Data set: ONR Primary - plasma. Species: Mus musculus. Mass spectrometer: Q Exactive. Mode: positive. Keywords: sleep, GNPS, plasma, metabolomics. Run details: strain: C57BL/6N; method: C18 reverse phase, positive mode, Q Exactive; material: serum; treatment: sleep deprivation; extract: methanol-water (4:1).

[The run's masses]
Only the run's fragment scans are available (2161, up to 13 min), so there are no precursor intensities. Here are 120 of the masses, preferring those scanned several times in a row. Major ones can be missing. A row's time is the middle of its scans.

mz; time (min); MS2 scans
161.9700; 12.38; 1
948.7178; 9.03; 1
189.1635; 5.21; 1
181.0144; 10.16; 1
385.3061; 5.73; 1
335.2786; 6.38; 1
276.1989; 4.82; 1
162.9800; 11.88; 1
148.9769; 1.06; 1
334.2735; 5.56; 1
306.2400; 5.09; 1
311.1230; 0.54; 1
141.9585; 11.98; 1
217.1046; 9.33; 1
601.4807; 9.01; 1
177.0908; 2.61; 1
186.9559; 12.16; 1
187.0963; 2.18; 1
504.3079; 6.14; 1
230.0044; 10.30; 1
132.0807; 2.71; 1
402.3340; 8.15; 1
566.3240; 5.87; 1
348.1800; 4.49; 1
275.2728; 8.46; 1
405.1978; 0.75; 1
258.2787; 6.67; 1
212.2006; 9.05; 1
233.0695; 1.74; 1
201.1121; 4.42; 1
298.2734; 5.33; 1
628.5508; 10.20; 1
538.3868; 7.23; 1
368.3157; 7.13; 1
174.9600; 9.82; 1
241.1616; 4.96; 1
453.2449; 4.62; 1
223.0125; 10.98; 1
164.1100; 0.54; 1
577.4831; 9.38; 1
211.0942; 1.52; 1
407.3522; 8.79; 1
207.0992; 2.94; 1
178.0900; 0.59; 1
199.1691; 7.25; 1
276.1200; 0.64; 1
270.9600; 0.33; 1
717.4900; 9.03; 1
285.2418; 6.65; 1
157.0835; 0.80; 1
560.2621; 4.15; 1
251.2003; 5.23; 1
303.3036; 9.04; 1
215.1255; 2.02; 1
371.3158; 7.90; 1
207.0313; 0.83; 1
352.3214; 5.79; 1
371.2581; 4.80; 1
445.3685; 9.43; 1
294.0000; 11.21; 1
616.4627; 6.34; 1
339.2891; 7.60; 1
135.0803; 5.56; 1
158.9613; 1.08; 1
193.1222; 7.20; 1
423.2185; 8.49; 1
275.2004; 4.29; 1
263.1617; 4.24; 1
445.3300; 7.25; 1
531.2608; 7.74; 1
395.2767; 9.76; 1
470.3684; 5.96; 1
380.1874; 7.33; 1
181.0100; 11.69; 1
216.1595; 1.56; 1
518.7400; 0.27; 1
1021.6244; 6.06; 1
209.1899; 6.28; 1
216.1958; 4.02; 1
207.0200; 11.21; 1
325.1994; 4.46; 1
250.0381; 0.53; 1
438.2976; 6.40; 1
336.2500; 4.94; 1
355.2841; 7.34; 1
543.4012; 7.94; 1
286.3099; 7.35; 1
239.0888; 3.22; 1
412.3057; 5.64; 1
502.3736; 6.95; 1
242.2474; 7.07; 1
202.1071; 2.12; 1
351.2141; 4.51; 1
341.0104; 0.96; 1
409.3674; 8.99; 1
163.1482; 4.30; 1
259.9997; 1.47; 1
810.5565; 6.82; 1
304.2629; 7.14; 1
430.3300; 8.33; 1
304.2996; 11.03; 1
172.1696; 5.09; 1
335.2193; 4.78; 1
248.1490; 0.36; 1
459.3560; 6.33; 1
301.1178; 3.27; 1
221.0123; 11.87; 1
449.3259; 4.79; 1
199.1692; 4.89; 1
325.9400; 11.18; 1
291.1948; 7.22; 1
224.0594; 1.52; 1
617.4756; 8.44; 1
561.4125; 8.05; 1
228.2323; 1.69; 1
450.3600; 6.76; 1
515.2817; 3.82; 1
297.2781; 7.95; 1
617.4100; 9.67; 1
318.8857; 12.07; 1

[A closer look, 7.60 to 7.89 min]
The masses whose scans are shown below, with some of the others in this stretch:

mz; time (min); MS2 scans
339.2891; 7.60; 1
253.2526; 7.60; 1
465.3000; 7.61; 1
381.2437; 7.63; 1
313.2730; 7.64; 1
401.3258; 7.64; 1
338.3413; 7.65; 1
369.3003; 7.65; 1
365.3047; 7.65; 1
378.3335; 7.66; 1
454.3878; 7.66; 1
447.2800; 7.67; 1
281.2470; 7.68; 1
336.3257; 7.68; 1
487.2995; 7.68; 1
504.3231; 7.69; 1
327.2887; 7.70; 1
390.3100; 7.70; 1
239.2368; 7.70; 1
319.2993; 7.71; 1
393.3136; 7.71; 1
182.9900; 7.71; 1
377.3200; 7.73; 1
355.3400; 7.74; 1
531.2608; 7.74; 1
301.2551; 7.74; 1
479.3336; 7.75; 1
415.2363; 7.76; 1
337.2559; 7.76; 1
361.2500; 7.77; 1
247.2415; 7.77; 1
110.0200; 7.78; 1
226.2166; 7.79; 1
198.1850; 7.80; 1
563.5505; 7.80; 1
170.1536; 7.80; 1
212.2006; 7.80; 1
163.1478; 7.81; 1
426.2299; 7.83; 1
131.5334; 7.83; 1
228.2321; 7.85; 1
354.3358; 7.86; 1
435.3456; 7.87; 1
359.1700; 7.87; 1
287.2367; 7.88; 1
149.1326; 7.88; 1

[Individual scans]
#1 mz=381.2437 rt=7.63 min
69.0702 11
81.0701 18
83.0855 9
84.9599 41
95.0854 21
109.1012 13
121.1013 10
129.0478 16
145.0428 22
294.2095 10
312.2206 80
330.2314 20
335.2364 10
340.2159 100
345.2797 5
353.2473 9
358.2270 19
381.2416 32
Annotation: By mass alone: 121.1013 C9H13+, 109.1012 C8H13+, 95.0854 C7H11+, 83.0855 C6H11+, 81.0701 C6H9+, 69.0702 C5H9+. Formula: undetermined. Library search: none.

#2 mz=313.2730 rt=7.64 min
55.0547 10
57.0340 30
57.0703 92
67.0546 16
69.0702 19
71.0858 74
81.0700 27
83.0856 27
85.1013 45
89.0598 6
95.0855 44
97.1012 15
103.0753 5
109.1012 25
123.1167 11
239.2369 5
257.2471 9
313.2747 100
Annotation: The ion is C19H37O3+. Confidence 1.00. Likely class: Glycerolipids.
Peak formulas, by exact mass: 55.0547 C4H7+; 57.0340 C3H5O+; 57.0703 C4H9+; 67.0546 C5H7+; 69.0702 C5H9+; 71.0858 C5H11+; 81.0700 C6H9+; 83.0856 C6H11+; 85.1013 C6H13+; 95.0855 C7H11+; 97.1012 C7H13+; 103.0753 C5H11O2+; 109.1012 C8H13+; 123.1167 C9H15+ (loss of C10H22O3); 239.2369 C16H31O+ (loss of C3H6O2); 257.2471 C16H33O2+ (loss of C3H4O); 313.2747 C19H37O3+ precursor

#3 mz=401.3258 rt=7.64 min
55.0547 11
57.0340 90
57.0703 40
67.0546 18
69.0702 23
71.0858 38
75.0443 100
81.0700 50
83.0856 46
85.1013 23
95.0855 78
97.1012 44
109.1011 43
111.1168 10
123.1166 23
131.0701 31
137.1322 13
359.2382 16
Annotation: Ion formula probably C23H45O5+.
Peak formulas, by exact mass: 55.0547 C4H7+; 57.0340 C3H5O+; 57.0703 C4H9+; 67.0546 C5H7+; 69.0702 C5H9+; 71.0858 C5H11+; 75.0443 C3H7O2+; 81.0700 C6H9+; 83.0856 C6H11+; 85.1013 C6H13+; 95.0855 C7H11+; 97.1012 C7H13+; 109.1011 C8H13+; 111.1168 C8H15+; 123.1166 C9H15+; 131.0701 C6H11O3+; 137.1322 C10H17+

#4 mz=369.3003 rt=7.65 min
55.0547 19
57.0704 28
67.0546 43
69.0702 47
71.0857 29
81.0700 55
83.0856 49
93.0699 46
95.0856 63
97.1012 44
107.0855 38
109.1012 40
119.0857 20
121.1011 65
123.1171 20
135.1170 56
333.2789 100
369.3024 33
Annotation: The ion is C22H41O4+. Confidence 1.00.
Peak formulas, by exact mass: 55.0547 C4H7+; 57.0704 C4H9+; 67.0546 C5H7+; 69.0702 C5H9+; 71.0857 C5H11+; 81.0700 C6H9+; 83.0856 C6H11+; 93.0699 C7H9+; 95.0856 C7H11+; 97.1012 C7H13+; 107.0855 C8H11+; 109.1012 C8H13+; 119.0857 C9H11+; 121.1011 C9H13+; 123.1171 C9H15+; 135.1170 C10H15+; 333.2789 C22H37O2+ (loss of 2 H2O); 369.3024 C22H41O4+ precursor

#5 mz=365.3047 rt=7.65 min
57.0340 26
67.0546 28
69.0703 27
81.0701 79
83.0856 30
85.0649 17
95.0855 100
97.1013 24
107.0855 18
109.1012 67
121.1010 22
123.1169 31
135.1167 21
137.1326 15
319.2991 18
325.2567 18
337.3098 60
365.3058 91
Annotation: The ion is C23H41O3+. Confidence 0.98.
Peak formulas, by exact mass: 57.0340 C3H5O+; 67.0546 C5H7+; 69.0703 C5H9+; 81.0701 C6H9+; 83.0856 C6H11+; 85.0649 C5H9O+; 95.0855 C7H11+; 97.1013 C7H13+; 107.0855 C8H11+; 109.1012 C8H13+; 121.1010 C9H13+; 123.1169 C9H15+; 135.1167 C10H15+; 137.1326 C10H17+; 319.2991 C22H39O+ (loss of CH2O2); 337.3098 C22H41O2+ (loss of CO); 365.3058 C23H41O3+ precursor

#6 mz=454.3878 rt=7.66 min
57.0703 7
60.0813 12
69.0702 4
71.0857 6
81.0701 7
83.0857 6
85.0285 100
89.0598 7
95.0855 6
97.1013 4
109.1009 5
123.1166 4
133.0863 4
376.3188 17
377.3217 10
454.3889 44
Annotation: The ion is C27H52NO4+. Confidence 1.00. Likely class: Fatty Acyls.
Peak formulas, by exact mass: 57.0703 C4H9+; 60.0813 C3H10N+; 69.0702 C5H9+; 71.0857 C5H11+; 81.0701 C6H9+; 83.0857 C6H11+; 85.0285 C4H5O2+; 95.0855 C7H11+; 97.1013 C7H13+; 109.1009 C8H13+; 123.1166 C9H15+; 454.3889 C27H52NO4+ precursor

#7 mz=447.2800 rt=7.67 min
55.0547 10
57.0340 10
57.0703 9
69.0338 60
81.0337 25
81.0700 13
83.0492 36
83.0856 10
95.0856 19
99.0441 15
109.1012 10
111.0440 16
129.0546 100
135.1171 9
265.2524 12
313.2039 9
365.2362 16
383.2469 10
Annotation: By mass alone: 135.1171 C10H15+, 129.0546 C6H9O3+, 111.0440 C6H7O2+, 109.1012 C8H13+, 99.0441 C5H7O2+, 95.0856 C7H11+, 83.0856 C6H11+, 83.0492 C5H7O+, 81.0700 C6H9+, 81.0337 C5H5O+, 69.0338 C4H5O+, 57.0703 C4H9+, 57.0340 C3H5O+, 55.0547 C4H7+. Formula: undetermined. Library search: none.

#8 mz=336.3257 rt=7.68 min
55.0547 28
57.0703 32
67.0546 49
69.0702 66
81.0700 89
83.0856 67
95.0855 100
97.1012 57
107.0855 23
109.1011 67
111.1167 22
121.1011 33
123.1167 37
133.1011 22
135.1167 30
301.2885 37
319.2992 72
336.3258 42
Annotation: The ion is C22H42NO+. Confidence 0.99.
Peak formulas, by exact mass: 55.0547 C4H7+; 57.0703 C4H9+; 67.0546 C5H7+; 69.0702 C5H9+; 81.0700 C6H9+; 83.0856 C6H11+; 95.0855 C7H11+; 97.1012 C7H13+; 107.0855 C8H11+; 109.1011 C8H13+; 111.1167 C8H15+; 121.1011 C9H13+; 123.1167 C9H15+; 133.1011 C10H13+; 135.1167 C10H15+; 301.2885 C22H37+ (loss of H2O + NH3); 319.2992 C22H39O+ (loss of NH3); 336.3258 C22H42NO+ precursor

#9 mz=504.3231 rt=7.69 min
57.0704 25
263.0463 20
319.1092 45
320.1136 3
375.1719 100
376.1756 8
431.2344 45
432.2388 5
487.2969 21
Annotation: [M+NH4]+ of C29H43O4P; best candidate, uncertain: CC(C)(C)c1cc2c(c(C(C)(C)C)c1)OP(=O)(O)Oc1c(cc(C(C)(C)C)cc1C(C)(C)C)C2. Confidence 0.62.
Peak formulas, by exact mass: 57.0704 C4H9+; 263.0463 C13H12O4P+; 319.1092 C17H20O4P+ (loss of C12H27N); 375.1719 C21H28O4P+ (loss of C8H19N); 431.2344 C25H36O4P+ (loss of C4H11N); 487.2969 C29H44O4P+ (loss of NH3)
Ranked candidates for C29H43O4P [M+NH4]+: CC(C)(C)c1cc2c(c(C(C)(C)C)c1)OP(=O)(O)Oc1c(cc(C(C)(C)C)cc1C(C)(C)C)C2, p=0.62; not listed, p=0.38

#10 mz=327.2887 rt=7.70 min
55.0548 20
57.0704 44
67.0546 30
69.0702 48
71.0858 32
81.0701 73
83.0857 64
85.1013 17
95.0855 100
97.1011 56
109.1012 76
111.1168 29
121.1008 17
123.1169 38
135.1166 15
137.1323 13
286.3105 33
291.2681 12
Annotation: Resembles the [M+H-H2O]+ spectrum of MG 18:1 (m/z 339.2894); the precursor differs by -C. That gives C20H39O3+. The formula is firmer than the structure.
Peak formulas, by exact mass: 55.0548 C4H7+; 57.0704 C4H9+; 67.0546 C5H7+; 69.0702 C5H9+; 71.0858 C5H11+; 81.0701 C6H9+; 83.0857 C6H11+; 85.1013 C6H13+; 95.0855 C7H11+; 97.1011 C7H13+; 109.1012 C8H13+; 111.1168 C8H15+; 121.1008 C9H13+; 123.1169 C9H15+; 135.1166 C10H15+; 137.1323 C10H17+ (loss of C10H22O3)

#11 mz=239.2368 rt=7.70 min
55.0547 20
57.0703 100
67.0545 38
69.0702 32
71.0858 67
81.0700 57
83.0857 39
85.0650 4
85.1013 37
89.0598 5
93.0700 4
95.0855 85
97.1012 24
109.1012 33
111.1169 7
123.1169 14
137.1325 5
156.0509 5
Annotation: The ion is C16H31O+. Confidence 1.00. Likely class: Fatty Acyls.
Peak formulas, by exact mass: 55.0547 C4H7+ (loss of C12H24O); 57.0703 C4H9+ (loss of C12H22O); 67.0545 C5H7+ (loss of C11H24O); 69.0702 C5H9+ (loss of C11H22O); 71.0858 C5H11+ (loss of C11H20O); 81.0700 C6H9+ (loss of C10H22O); 83.0857 C6H11+ (loss of C10H20O); 85.1013 C6H13+ (loss of C10H18O); 95.0855 C7H11+ (loss of C9H20O); 97.1012 C7H13+ (loss of C9H18O); 109.1012 C8H13+ (loss of C8H18O); 111.1169 C8H15+ (loss of C8H16O); 123.1169 C9H15+ (loss of C7H16O); 137.1325 C10H17+ (loss of C6H14O)

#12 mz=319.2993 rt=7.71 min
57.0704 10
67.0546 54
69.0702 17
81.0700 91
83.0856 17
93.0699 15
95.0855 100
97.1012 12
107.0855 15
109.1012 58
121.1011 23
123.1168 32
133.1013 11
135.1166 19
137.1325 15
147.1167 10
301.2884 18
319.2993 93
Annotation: The ion is C22H39O+. Confidence 1.00. Likely class: Fatty Acyls.
Peak formulas, by exact mass: 57.0704 C4H9+; 67.0546 C5H7+; 69.0702 C5H9+; 81.0700 C6H9+; 83.0856 C6H11+; 93.0699 C7H9+; 95.0855 C7H11+; 97.1012 C7H13+; 107.0855 C8H11+; 109.1012 C8H13+; 121.1011 C9H13+ (loss of C13H26O); 123.1168 C9H15+ (loss of C13H24O); 133.1013 C10H13+ (loss of C12H26O); 135.1166 C10H15+ (loss of C12H24O); 137.1325 C10H17+ (loss of C12H22O); 147.1167 C11H15+ (loss of C11H24O); 301.2884 C22H37+ (loss of H2O); 319.2993 C22H39O+ precursor

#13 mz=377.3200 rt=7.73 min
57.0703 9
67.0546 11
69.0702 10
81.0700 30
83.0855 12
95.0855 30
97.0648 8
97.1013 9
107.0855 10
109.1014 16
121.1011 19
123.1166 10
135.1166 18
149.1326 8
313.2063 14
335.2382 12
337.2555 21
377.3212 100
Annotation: By mass alone: 149.1326 C11H17+, 135.1166 C10H15+, 123.1166 C9H15+, 121.1011 C9H13+, 109.1014 C8H13+, 107.0855 C8H11+, 97.1013 C7H13+, 97.0648 C6H9O+, 95.0855 C7H11+, 83.0855 C6H11+, 81.0700 C6H9+, 69.0702 C5H9+, 67.0546 C5H7+, 57.0703 C4H9+. Formula: undetermined. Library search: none.

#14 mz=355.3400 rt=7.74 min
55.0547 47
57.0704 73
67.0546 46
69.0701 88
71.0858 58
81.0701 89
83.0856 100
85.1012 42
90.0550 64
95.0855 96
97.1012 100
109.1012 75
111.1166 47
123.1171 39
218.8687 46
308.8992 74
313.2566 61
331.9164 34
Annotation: By mass alone: 123.1171 C9H15+, 111.1166 C8H15+, 109.1012 C8H13+, 97.1012 C7H13+, 95.0855 C7H11+, 90.0550 C3H8NO2+, 85.1012 C6H13+, 83.0856 C6H11+, 81.0701 C6H9+, 71.0858 C5H11+, 69.0701 C5H9+, 67.0546 C5H7+, 57.0704 C4H9+, 55.0547 C4H7+. Formula: undetermined. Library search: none.

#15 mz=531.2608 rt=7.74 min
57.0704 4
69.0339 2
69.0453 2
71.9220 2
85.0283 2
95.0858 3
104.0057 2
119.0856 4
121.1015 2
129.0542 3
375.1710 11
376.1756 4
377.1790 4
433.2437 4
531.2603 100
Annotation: Elutes with scan 9, and together they fit one molecule, C29H43O4P, as [M+NH4]+ there and [M+2Na-H]+ here. Going by this scan only: By mass alone: 129.0542 C6H9O3+, 121.1015 C9H13+, 119.0856 C9H11+, 95.0858 C7H11+, 85.0283 C4H5O2+, 69.0453 C3H5N2+, 69.0339 C4H5O+, 57.0704 C4H9+. Formula: undetermined. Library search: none.

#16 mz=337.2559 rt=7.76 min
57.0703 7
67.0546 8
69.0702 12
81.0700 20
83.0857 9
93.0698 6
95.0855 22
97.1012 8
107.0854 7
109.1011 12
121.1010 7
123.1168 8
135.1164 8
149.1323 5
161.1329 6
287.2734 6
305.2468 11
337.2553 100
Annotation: Formula candidates: C21H37OS+ 0.87. Under C21H37OS+: fragments: 287.2734 C21H35+, 161.1329 C12H17+, 149.1323 C11H17+, 135.1164 C10H15+, 123.1168 C9H15+, 121.1010 C9H13+, 109.1011 C8H13+, 107.0854 C8H11+, 97.1012 C7H13+, 95.0855 C7H11+, 93.0698 C7H9+, 83.0857 C6H11+, 81.0700 C6H9+, 69.0702 C5H9+, 67.0546 C5H7+, 57.0703 C4H9+. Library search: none.

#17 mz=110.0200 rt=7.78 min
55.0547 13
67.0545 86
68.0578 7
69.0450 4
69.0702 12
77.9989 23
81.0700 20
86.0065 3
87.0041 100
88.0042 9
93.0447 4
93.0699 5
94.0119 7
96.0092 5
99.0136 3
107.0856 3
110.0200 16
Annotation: Formula: undetermined. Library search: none.

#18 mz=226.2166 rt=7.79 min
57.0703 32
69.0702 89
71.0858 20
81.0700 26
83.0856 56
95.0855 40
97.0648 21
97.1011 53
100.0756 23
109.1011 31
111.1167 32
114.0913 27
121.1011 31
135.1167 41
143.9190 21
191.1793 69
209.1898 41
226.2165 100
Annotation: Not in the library, but it fragments like FA 18:1 amide offset by -56.0626 = -C4H8. That gives C14H27NO ([M+H]+). Likely change: C4H8 fewer (shorter chain).
Peak formulas, by exact mass: 57.0703 C4H9+ (loss of C10H19NO); 69.0702 C5H9+ (loss of C9H19NO); 71.0858 C5H11+ (loss of C9H17NO); 81.0700 C6H9+ (loss of C8H19NO); 83.0856 C6H11+ (loss of C8H17NO); 95.0855 C7H11+ (loss of C7H17NO); 97.0648 C6H9O+ (loss of C8H19N); 97.1011 C7H13+ (loss of C7H15NO); 100.0756 C5H10NO+ (loss of C9H18); 109.1011 C8H13+ (loss of C6H15NO); 111.1167 C8H15+ (loss of C6H13NO); 114.0913 C6H12NO+ (loss of C8H16); 121.1011 C9H13+; 191.1793 C14H23+ (loss of H2O + NH3); 209.1898 C14H25O+ (loss of NH3); 226.2165 C14H28NO+ precursor

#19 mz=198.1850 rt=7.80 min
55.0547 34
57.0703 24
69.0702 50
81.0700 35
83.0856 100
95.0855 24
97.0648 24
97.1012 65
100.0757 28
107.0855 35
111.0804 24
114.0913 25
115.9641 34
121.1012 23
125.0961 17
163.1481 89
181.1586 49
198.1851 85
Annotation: The ion is C12H24NO+. Confidence 1.00.
Peak formulas, by exact mass: 55.0547 C4H7+ (loss of C8H17NO); 57.0703 C4H9+ (loss of C8H15NO); 69.0702 C5H9+ (loss of C7H15NO); 81.0700 C6H9+ (loss of C6H15NO); 83.0856 C6H11+ (loss of C6H13NO); 95.0855 C7H11+ (loss of C5H13NO); 97.0648 C6H9O+ (loss of C6H15N); 97.1012 C7H13+ (loss of C5H11NO); 100.0757 C5H10NO+ (loss of C7H14); 107.0855 C8H11+; 111.0804 C7H11O+ (loss of C5H13N); 114.0913 C6H12NO+ (loss of C6H12); 121.1012 C9H13+; 125.0961 C8H13O+ (loss of C4H11N); 163.1481 C12H19+ (loss of H2O + NH3); 181.1586 C12H21O+ (loss of NH3); 198.1851 C12H24NO+ precursor

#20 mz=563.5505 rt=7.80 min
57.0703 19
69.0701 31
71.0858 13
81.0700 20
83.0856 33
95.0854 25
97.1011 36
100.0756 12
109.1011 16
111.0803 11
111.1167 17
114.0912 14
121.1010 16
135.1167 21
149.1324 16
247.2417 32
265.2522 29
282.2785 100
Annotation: The ion is C36H71N2O2+. Confidence 1.00. Likely class: Fatty Acyls.
Peak formulas, by exact mass: 57.0703 C4H9+; 69.0701 C5H9+; 71.0858 C5H11+; 81.0700 C6H9+; 83.0856 C6H11+; 95.0854 C7H11+; 97.1011 C7H13+; 100.0756 C5H10NO+; 109.1011 C8H13+; 111.0803 C7H11O+; 111.1167 C8H15+; 114.0912 C6H12NO+; 121.1010 C9H13+; 135.1167 C10H15+; 149.1324 C11H17+; 247.2417 C18H31+; 265.2522 C18H33O+; 282.2785 C18H36NO+

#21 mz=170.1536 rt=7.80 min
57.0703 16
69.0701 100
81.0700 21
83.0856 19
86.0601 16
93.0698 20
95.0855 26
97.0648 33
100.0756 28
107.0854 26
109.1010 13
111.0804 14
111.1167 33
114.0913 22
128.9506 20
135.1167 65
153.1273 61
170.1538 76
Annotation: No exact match. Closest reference: 10-Hydroxydecanoic acid, O=C(O)CCCCCCCCCO ([M+H-H2O]+ 171.1380), shifted by -0.9840 (+HN -O). Ion formula C10H20NO+. Reads as O replaced by NH (such as acid to amide). The link is tentative.
Peak formulas, by exact mass: 57.0703 C4H9+ (loss of C6H11NO); 69.0701 C5H9+ (loss of C5H11NO); 81.0700 C6H9+ (loss of C4H11NO); 83.0856 C6H11+ (loss of C4H9NO); 93.0698 C7H9+; 95.0855 C7H11+ (loss of C3H9NO); 97.0648 C6H9O+ (loss of C4H11N); 100.0756 C5H10NO+ (loss of C5H10); 107.0854 C8H11+; 109.1010 C8H13+ (loss of C2H7NO); 111.0804 C7H11O+ (loss of C3H9N); 111.1167 C8H15+ (loss of C2H5NO); 114.0913 C6H12NO+ (loss of C4H8); 135.1167 C10H15+ (loss of H2O + NH3); 153.1273 C10H17O+ (loss of NH3); 170.1538 C10H20NO+ precursor

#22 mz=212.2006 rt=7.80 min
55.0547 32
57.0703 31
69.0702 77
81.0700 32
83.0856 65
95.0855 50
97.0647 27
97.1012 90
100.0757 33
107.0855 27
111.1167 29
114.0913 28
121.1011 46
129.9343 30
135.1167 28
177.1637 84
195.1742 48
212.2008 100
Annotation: The ion is C13H26NO+. Confidence 1.00.
Peak formulas, by exact mass: 55.0547 C4H7+ (loss of C9H19NO); 57.0703 C4H9+ (loss of C9H17NO); 69.0702 C5H9+ (loss of C8H17NO); 81.0700 C6H9+ (loss of C7H17NO); 83.0856 C6H11+ (loss of C7H15NO); 95.0855 C7H11+ (loss of C6H15NO); 97.0647 C6H9O+ (loss of C7H17N); 97.1012 C7H13+ (loss of C6H13NO); 100.0757 C5H10NO+ (loss of C8H16); 107.0855 C8H11+; 111.1167 C8H15+ (loss of C5H11NO); 114.0913 C6H12NO+ (loss of C7H14); 135.1167 C10H15+; 177.1637 C13H21+ (loss of H2O + NH3); 195.1742 C13H23O+ (loss of NH3); 212.2008 C13H26NO+ precursor

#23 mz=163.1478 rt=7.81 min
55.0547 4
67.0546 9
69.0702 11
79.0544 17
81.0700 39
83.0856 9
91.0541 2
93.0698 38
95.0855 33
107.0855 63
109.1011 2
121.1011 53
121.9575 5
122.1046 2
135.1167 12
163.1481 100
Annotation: The ion is C12H19+. Confidence 1.00.
Peak formulas, by exact mass: 55.0547 C4H7+ (loss of C8H12); 67.0546 C5H7+ (loss of C7H12); 69.0702 C5H9+ (loss of C7H10); 79.0544 C6H7+ (loss of C6H12); 81.0700 C6H9+ (loss of C6H10); 83.0856 C6H11+ (loss of C6H8); 93.0698 C7H9+ (loss of C5H10); 95.0855 C7H11+ (loss of C5H8); 107.0855 C8H11+ (loss of C4H8); 121.1011 C9H13+ (loss of C3H6); 135.1167 C10H15+ (loss of C2H4); 163.1481 C12H19+ precursor

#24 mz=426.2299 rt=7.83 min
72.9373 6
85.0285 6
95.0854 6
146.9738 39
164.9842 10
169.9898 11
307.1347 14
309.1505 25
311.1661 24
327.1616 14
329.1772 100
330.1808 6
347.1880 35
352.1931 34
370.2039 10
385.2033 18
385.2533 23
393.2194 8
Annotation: By mass alone: 95.0854 C7H11+, 85.0285 C4H5O2+. Formula: undetermined. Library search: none.

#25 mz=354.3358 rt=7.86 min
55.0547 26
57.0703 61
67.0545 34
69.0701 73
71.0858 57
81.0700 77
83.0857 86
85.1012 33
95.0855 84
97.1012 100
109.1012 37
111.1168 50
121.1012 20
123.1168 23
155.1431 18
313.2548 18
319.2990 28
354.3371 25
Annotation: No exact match. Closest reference: FA 22:1 amide ([M+H]+ 338.3417), shifted by +15.9949 (+O). That gives C22H43NO2 ([M+H]+). The link is tentative.
Peak formulas, by exact mass: 55.0547 C4H7+; 57.0703 C4H9+; 67.0545 C5H7+; 69.0701 C5H9+; 71.0858 C5H11+; 81.0700 C6H9+; 83.0857 C6H11+; 85.1012 C6H13+; 95.0855 C7H11+; 97.1012 C7H13+; 109.1012 C8H13+; 111.1168 C8H15+; 121.1012 C9H13+; 123.1168 C9H15+; 319.2990 C22H39O+ (loss of H2O + NH3); 354.3371 C22H44NO2+ precursor

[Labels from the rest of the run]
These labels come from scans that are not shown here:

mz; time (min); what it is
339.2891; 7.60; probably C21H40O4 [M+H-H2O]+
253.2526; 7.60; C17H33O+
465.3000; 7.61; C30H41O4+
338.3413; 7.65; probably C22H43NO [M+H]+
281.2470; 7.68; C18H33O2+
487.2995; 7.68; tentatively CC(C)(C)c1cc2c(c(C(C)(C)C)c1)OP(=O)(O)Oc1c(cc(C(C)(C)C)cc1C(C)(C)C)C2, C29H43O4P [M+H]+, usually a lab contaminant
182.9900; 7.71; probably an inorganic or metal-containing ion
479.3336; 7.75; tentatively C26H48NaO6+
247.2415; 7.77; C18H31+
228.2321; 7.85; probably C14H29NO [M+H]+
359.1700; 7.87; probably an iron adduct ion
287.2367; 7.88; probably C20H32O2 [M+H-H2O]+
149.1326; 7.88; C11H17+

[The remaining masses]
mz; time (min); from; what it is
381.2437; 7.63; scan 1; unknown
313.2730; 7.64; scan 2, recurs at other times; C19H37O3+ (perhaps background, or a peak's tail)
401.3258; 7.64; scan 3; tentatively C23H45O5+
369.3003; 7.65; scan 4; C22H41O4+
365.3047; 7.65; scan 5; C23H41O3+
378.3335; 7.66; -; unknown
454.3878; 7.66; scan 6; C27H52NO4+
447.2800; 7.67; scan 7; unknown
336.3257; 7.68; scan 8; C22H42NO+
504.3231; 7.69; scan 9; tentatively CC(C)(C)c1cc2c(c(C(C)(C)C)c1)OP(=O)(O)Oc1c(cc(C(C)(C)C)cc1C(C)(C)C)C2, C29H43O4P [M+NH4]+, usually a lab contaminant
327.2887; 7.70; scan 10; C20H39O3+
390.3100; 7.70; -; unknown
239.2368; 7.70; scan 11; C16H31O+
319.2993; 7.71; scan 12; C22H39O+
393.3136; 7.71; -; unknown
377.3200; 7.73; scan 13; unknown
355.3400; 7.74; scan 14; unknown
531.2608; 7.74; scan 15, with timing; probably [M+2Na-H]+ of the molecule that gives 504.3231 (C29H43O4P), usually a lab contaminant
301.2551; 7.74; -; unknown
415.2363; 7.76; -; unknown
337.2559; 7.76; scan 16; unknown
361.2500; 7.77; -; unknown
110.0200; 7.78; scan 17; unknown
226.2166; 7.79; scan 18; probably C14H27NO [M+H]+
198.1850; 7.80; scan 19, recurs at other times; C12H24NO+ (perhaps background, or a peak's tail)
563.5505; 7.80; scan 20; C36H71N2O2+
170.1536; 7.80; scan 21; C10H20NO+
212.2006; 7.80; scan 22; C13H26NO+
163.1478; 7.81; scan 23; C12H19+
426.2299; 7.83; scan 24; unknown
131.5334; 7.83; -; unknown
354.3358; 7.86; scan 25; probably C22H43NO2 [M+H]+
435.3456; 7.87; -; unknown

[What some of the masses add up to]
- At 7.69 min, 2 masses probably come from one molecule, tentatively CC(C)(C)c1cc2c(c(C(C)(C)C)c1)OP(=O)(O)Oc1c(cc(C(C)(C)C)cc1C(C)(C)C)C2 (C29H43O4P), usually a lab contaminant: 504.3231 [M+NH4]+ and 531.2608 [M+2Na-H]+.